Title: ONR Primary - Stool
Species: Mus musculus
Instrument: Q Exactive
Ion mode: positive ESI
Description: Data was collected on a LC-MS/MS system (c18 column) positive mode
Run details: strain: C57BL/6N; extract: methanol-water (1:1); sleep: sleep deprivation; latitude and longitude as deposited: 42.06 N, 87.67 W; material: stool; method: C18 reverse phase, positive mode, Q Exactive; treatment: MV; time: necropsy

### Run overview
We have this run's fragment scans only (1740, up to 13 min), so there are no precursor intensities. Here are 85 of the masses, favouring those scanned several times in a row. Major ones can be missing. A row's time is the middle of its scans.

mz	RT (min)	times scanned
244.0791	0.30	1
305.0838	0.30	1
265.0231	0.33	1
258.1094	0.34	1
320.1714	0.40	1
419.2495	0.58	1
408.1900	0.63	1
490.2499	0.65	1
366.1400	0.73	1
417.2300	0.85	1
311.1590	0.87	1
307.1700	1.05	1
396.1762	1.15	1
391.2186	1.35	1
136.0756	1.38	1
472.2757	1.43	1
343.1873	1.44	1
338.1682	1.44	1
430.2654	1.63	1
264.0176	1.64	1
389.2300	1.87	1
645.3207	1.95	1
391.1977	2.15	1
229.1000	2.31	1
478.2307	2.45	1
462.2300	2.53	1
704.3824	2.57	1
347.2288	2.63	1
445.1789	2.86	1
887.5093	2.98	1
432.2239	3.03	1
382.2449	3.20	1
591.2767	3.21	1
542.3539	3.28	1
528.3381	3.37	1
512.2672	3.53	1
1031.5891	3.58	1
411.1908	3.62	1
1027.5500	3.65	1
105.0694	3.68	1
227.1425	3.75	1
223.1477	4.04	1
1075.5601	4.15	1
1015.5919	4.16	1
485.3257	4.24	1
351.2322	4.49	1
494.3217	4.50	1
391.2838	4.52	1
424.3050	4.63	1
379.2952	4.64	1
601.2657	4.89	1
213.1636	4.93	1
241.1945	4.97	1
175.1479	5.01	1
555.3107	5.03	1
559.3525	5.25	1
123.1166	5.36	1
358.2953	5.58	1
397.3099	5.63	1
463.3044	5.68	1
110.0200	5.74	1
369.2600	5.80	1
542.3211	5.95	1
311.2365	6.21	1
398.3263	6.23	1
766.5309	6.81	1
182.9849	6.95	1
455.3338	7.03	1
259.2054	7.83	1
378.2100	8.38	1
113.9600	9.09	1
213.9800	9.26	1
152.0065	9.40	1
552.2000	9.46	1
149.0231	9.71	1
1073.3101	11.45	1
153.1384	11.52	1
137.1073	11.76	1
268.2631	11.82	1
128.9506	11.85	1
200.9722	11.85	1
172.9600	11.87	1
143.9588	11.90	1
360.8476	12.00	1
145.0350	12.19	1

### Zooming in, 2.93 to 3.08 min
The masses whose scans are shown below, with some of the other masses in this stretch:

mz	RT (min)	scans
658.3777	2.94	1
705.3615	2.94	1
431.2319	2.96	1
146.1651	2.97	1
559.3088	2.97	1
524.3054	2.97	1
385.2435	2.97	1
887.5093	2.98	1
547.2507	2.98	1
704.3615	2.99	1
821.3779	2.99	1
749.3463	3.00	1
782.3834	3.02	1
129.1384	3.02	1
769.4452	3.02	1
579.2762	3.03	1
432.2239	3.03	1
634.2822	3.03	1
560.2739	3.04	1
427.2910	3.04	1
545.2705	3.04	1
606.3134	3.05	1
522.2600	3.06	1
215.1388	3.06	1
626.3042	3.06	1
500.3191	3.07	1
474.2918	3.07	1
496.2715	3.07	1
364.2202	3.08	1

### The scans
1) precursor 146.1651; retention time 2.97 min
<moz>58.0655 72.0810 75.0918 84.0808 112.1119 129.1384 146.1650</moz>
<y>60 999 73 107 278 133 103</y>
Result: The precursor loses H3N (ammonia) to 129.1384. C7H19N3, seen as [M+H]+. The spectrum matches spermidine, NCCCCNCCCN (MSI level 2).

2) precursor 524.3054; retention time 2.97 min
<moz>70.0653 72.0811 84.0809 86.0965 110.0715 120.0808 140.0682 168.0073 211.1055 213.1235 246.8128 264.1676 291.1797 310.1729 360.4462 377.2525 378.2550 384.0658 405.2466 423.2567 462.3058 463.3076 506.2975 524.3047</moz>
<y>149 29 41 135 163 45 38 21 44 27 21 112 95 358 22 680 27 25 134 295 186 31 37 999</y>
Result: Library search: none. No confident formula. Fragments with one fitting formula: 120.0808 C8H10N+, 110.0715 C5H8N3+, 86.0965 C5H12N+, 84.0809 C5H10N+, 70.0653 C4H8N+. Possible markers: 110.0715 (histidine immonium), 86.0965 (leucine or isoleucine immonium), 70.0653 (proline immonium).

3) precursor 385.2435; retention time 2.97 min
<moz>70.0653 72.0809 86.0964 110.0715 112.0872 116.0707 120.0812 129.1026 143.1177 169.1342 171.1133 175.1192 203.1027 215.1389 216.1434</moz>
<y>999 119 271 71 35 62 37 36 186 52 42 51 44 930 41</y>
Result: Fragment formulas: 215.1389 C10H19N2O3+, 143.1177 C7H15N2O+, 86.0964 C5H12N+, 70.0653 C4H8N+. Ion C18H33N4O5+, likely [M+H]+ of C18H32N4O5; structure open. Estimated probability 0.99. Class: Polypeptides.
Possible structures for C18H32N4O5 [M+H]+ (probability): CCC(C)C(NC(=O)CN)C(=O)N1CCCC1C(=O)NC(C(=O)O)C(C)C (in silico) (0.13); CC(C)CC(NC(=O)CN)C(=O)N1CCCC1C(=O)NC(C(=O)O)C(C)C (in silico) (0.05); other (0.82)

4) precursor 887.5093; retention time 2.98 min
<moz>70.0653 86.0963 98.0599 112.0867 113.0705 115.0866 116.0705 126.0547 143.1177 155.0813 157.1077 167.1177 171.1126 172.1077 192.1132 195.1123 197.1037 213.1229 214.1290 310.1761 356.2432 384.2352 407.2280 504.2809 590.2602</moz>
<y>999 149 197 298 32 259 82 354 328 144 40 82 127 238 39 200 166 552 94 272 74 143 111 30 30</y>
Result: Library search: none. No confident formula. Fragments with one fitting formula: 143.1177 C7H15N2O+, 126.0547 C6H8NO2+, 115.0866 C5H11N2O+, 112.0867 C5H10N3+, 70.0653 C4H8N+. Possible markers: 70.0653 (proline immonium).

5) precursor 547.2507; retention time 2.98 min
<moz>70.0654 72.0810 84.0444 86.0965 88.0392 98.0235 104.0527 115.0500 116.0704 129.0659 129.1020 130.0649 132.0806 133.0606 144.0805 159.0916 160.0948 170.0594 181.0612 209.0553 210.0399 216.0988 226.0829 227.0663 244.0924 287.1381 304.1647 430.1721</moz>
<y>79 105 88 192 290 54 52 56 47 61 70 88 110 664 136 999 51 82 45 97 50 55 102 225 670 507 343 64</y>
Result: Fragments: 304.1647 C16H22N3O3+, 287.1381 C16H19N2O3+, 244.0924 C9H14N3O5+, 159.0916 C10H11N2+, 133.0606 C4H9N2O3+, 88.0392 C3H6NO2+. Ion C25H35N6O8+, likely [M+H]+ of C25H34N6O8; structure open. Estimated probability 0.79.

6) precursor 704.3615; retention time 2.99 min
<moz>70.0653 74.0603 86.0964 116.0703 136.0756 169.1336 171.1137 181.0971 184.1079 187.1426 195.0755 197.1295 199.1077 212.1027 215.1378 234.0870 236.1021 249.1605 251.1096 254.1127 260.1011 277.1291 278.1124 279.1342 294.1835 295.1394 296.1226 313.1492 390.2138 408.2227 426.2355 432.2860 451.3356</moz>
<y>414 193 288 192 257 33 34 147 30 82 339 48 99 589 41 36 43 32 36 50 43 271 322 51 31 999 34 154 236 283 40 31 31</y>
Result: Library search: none. No confident formula. Fragments with one fitting formula: 136.0756 C8H10NO+, 116.0703 C5H10NO2+, 86.0964 C5H12N+, 74.0603 C3H8NO+, 70.0653 C4H8N+. Possible markers: 136.0756 (tyrosine immonium), 86.0964 (leucine or isoleucine immonium), 70.0653 (proline immonium).

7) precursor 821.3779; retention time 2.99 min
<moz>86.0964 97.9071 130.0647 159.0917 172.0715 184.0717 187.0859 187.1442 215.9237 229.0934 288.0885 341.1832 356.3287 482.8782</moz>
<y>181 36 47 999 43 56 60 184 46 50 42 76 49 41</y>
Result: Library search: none. No confident formula. Fragments with one fitting formula: 159.0917 C10H11N2+, 86.0964 C5H12N+. Possible markers: 159.0917 (tryptophan immonium).

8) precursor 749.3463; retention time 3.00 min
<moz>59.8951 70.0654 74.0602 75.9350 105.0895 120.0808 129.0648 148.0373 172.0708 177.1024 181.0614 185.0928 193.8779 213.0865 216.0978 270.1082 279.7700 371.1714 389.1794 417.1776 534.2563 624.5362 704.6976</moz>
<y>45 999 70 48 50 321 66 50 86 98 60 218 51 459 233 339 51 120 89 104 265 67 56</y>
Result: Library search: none. No confident formula. Fragments with one fitting formula: 172.0708 C6H10N3O3+, 120.0808 C8H10N+, 74.0602 C3H8NO+, 70.0654 C4H8N+. Possible markers: 120.0808 (phenylalanine immonium), 70.0654 (proline immonium).

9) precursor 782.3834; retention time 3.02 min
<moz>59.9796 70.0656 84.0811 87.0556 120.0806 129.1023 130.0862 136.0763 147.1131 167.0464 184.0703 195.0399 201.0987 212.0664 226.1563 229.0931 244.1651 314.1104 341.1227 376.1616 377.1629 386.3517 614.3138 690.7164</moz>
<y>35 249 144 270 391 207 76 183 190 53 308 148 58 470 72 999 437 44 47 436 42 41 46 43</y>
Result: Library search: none. No confident formula. Fragments with one fitting formula: 147.1131 C6H15N2O2+, 129.1023 C6H13N2O+, 120.0806 C8H10N+, 87.0556 C3H7N2O+, 70.0656 C4H8N+. Possible markers: 120.0806 (phenylalanine immonium), 70.0656 (proline immonium).

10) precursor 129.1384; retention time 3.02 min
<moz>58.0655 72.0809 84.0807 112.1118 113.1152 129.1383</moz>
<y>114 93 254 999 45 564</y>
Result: Appears at about the same time as scan 1, and the two masses fit one molecule, C7H19N3, as [M+H]+ there and [M+H-NH3]+ here. That would make the ion C7H17N2+.
Possible structures for C7H16N2 [M+H]+ (probability): 3-pyrrolidin-1-ylpropan-1-amine, NCCCN1CCCC1 (0.23); other (0.77)

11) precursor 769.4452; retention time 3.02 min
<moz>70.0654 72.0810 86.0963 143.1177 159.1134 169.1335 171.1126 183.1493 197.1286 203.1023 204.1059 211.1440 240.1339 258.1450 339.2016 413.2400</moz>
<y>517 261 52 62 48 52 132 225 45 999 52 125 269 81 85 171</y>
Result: Ion C35H61N8O11+, likely [M+H]+ of C35H60N8O11; structure open. Estimated probability 0.92. Class: Polypeptides.

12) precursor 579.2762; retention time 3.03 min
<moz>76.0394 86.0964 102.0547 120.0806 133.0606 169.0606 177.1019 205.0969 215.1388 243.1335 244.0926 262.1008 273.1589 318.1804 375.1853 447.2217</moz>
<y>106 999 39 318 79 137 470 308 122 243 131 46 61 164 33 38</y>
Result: Assigned ions: 318.1804 C17H24N3O3+, 243.1335 C11H19N2O4+, 205.0969 C11H13N2O2+, 177.1019 C10H13N2O+, 120.0806 C8H10N+, 86.0964 C5H12N+. Ion C26H39N6O9+, likely [M+H]+ of C26H38N6O9; structure open. Estimated probability 0.71.

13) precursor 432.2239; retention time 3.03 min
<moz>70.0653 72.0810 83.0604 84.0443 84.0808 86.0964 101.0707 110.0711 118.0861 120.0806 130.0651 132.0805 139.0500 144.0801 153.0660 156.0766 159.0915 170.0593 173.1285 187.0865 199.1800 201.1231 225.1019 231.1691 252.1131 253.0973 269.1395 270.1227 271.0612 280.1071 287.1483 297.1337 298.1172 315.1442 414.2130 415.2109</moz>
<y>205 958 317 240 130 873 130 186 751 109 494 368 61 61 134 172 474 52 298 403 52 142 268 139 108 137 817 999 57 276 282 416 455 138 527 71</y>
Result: Assigned ions: 270.1227 C15H16N3O2+, 269.1395 C15H17N4O+, 86.0964 C5H12N+, 72.0810 C4H10N+. Tentative composition C21H30N5O5+. Estimated probability 0.79.

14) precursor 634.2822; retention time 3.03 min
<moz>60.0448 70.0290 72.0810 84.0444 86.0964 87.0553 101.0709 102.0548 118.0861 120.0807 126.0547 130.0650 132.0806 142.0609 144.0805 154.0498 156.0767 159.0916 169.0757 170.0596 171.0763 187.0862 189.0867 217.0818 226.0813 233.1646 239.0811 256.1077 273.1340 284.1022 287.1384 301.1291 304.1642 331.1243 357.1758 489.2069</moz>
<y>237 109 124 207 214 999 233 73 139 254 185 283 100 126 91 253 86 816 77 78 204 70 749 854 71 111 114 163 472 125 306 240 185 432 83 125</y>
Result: Fragments: 217.0818 C8H13N2O5+, 189.0867 C7H13N2O4+, 159.0916 C10H11N2+, 87.0553 C3H7N2O+. Tentative composition C28H40N7O10+. Estimated probability 0.56.

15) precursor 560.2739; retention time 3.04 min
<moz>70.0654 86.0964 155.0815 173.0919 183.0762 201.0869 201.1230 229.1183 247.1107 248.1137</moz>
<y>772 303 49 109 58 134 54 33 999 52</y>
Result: Fragment formulas: 86.0964 C5H12N+, 70.0654 C4H8N+. The ion is C24H42N5O8S+. Estimated probability 0.98. Class: Polypeptides.

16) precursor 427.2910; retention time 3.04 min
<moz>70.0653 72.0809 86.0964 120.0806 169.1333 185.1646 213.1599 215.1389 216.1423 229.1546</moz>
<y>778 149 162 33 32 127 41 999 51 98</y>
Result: Assigned product ions: 229.1546 C11H21N2O3+, 215.1389 C10H19N2O3+, 185.1646 C10H21N2O+, 86.0964 C5H12N+, 72.0809 C4H10N+, 70.0653 C4H8N+. Ion C21H39N4O5+, likely [M+H]+ of C21H38N4O5; structure open. Estimated probability 1.00.
Possible structures for C21H38N4O5 [M+H]+ (probability): CC(C)CC(NC(=O)C(N)C(C)C)C(=O)N1CCCC1C(=O)NC(C(=O)O)C(C)C (0.15); CCC(C)C(NC(=O)C(N)C(C)C)C(=O)N1CCCC1C(=O)NC(C(=O)O)C(C)C (in silico) (0.07); other (0.78)

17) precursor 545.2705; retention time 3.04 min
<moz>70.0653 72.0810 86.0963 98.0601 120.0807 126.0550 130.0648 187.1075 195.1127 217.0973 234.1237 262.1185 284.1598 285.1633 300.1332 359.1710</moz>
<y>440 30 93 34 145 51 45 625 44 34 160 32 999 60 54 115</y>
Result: Fragments: 284.1598 C13H22N3O4+, 187.1075 C8H15N2O3+, 70.0653 C4H8N+. Ion C26H37N6O7+, likely [M+H]+ of C26H36N6O7; structure open. Estimated probability 0.99.
Possible structures for C26H36N6O7 [M+H]+ (probability): CC(NC(=O)C1CCCN1C(=O)C1CCCN1C(=O)C(Cc1ccccc1)NC(=O)C(N)CC(N)=O)C(=O)O (in silico) (0.22); other (0.78)

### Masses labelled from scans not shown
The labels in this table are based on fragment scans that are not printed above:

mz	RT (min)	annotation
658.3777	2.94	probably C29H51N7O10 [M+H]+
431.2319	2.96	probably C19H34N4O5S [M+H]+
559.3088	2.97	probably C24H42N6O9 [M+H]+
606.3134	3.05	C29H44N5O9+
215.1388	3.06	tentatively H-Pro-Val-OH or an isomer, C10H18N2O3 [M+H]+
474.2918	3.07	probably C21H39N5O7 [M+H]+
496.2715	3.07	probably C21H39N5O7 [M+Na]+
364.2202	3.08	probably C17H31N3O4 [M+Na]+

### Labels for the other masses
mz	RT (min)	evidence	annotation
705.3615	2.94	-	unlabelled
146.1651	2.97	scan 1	putatively spermidine, C7H19N3 [M+H]+
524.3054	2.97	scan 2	unlabelled
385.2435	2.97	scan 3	probably C18H32N4O5 [M+H]+
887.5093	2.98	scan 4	unlabelled
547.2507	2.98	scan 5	probably C25H34N6O8 [M+H]+
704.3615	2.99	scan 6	unlabelled
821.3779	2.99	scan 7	unlabelled
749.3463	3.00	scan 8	unlabelled
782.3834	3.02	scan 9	unlabelled
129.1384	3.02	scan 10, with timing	probably [M+H-NH3]+ of the molecule that gives 146.1651 (putatively spermidine)
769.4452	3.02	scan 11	probably C35H60N8O11 [M+H]+
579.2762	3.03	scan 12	probably C26H38N6O9 [M+H]+
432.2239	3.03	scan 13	tentatively C21H30N5O5+
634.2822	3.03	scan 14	tentatively C28H40N7O10+
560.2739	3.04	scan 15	C24H42N5O8S+
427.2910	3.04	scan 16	probably C21H38N4O5 [M+H]+
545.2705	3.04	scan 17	probably C26H36N6O7 [M+H]+
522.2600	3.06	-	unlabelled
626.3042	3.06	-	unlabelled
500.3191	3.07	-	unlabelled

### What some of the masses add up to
- At 2.97 min, 2 masses probably come from one molecule, putatively spermidine (C7H19N3): 146.1651 [M+H]+ and 129.1384 [M+H-NH3]+.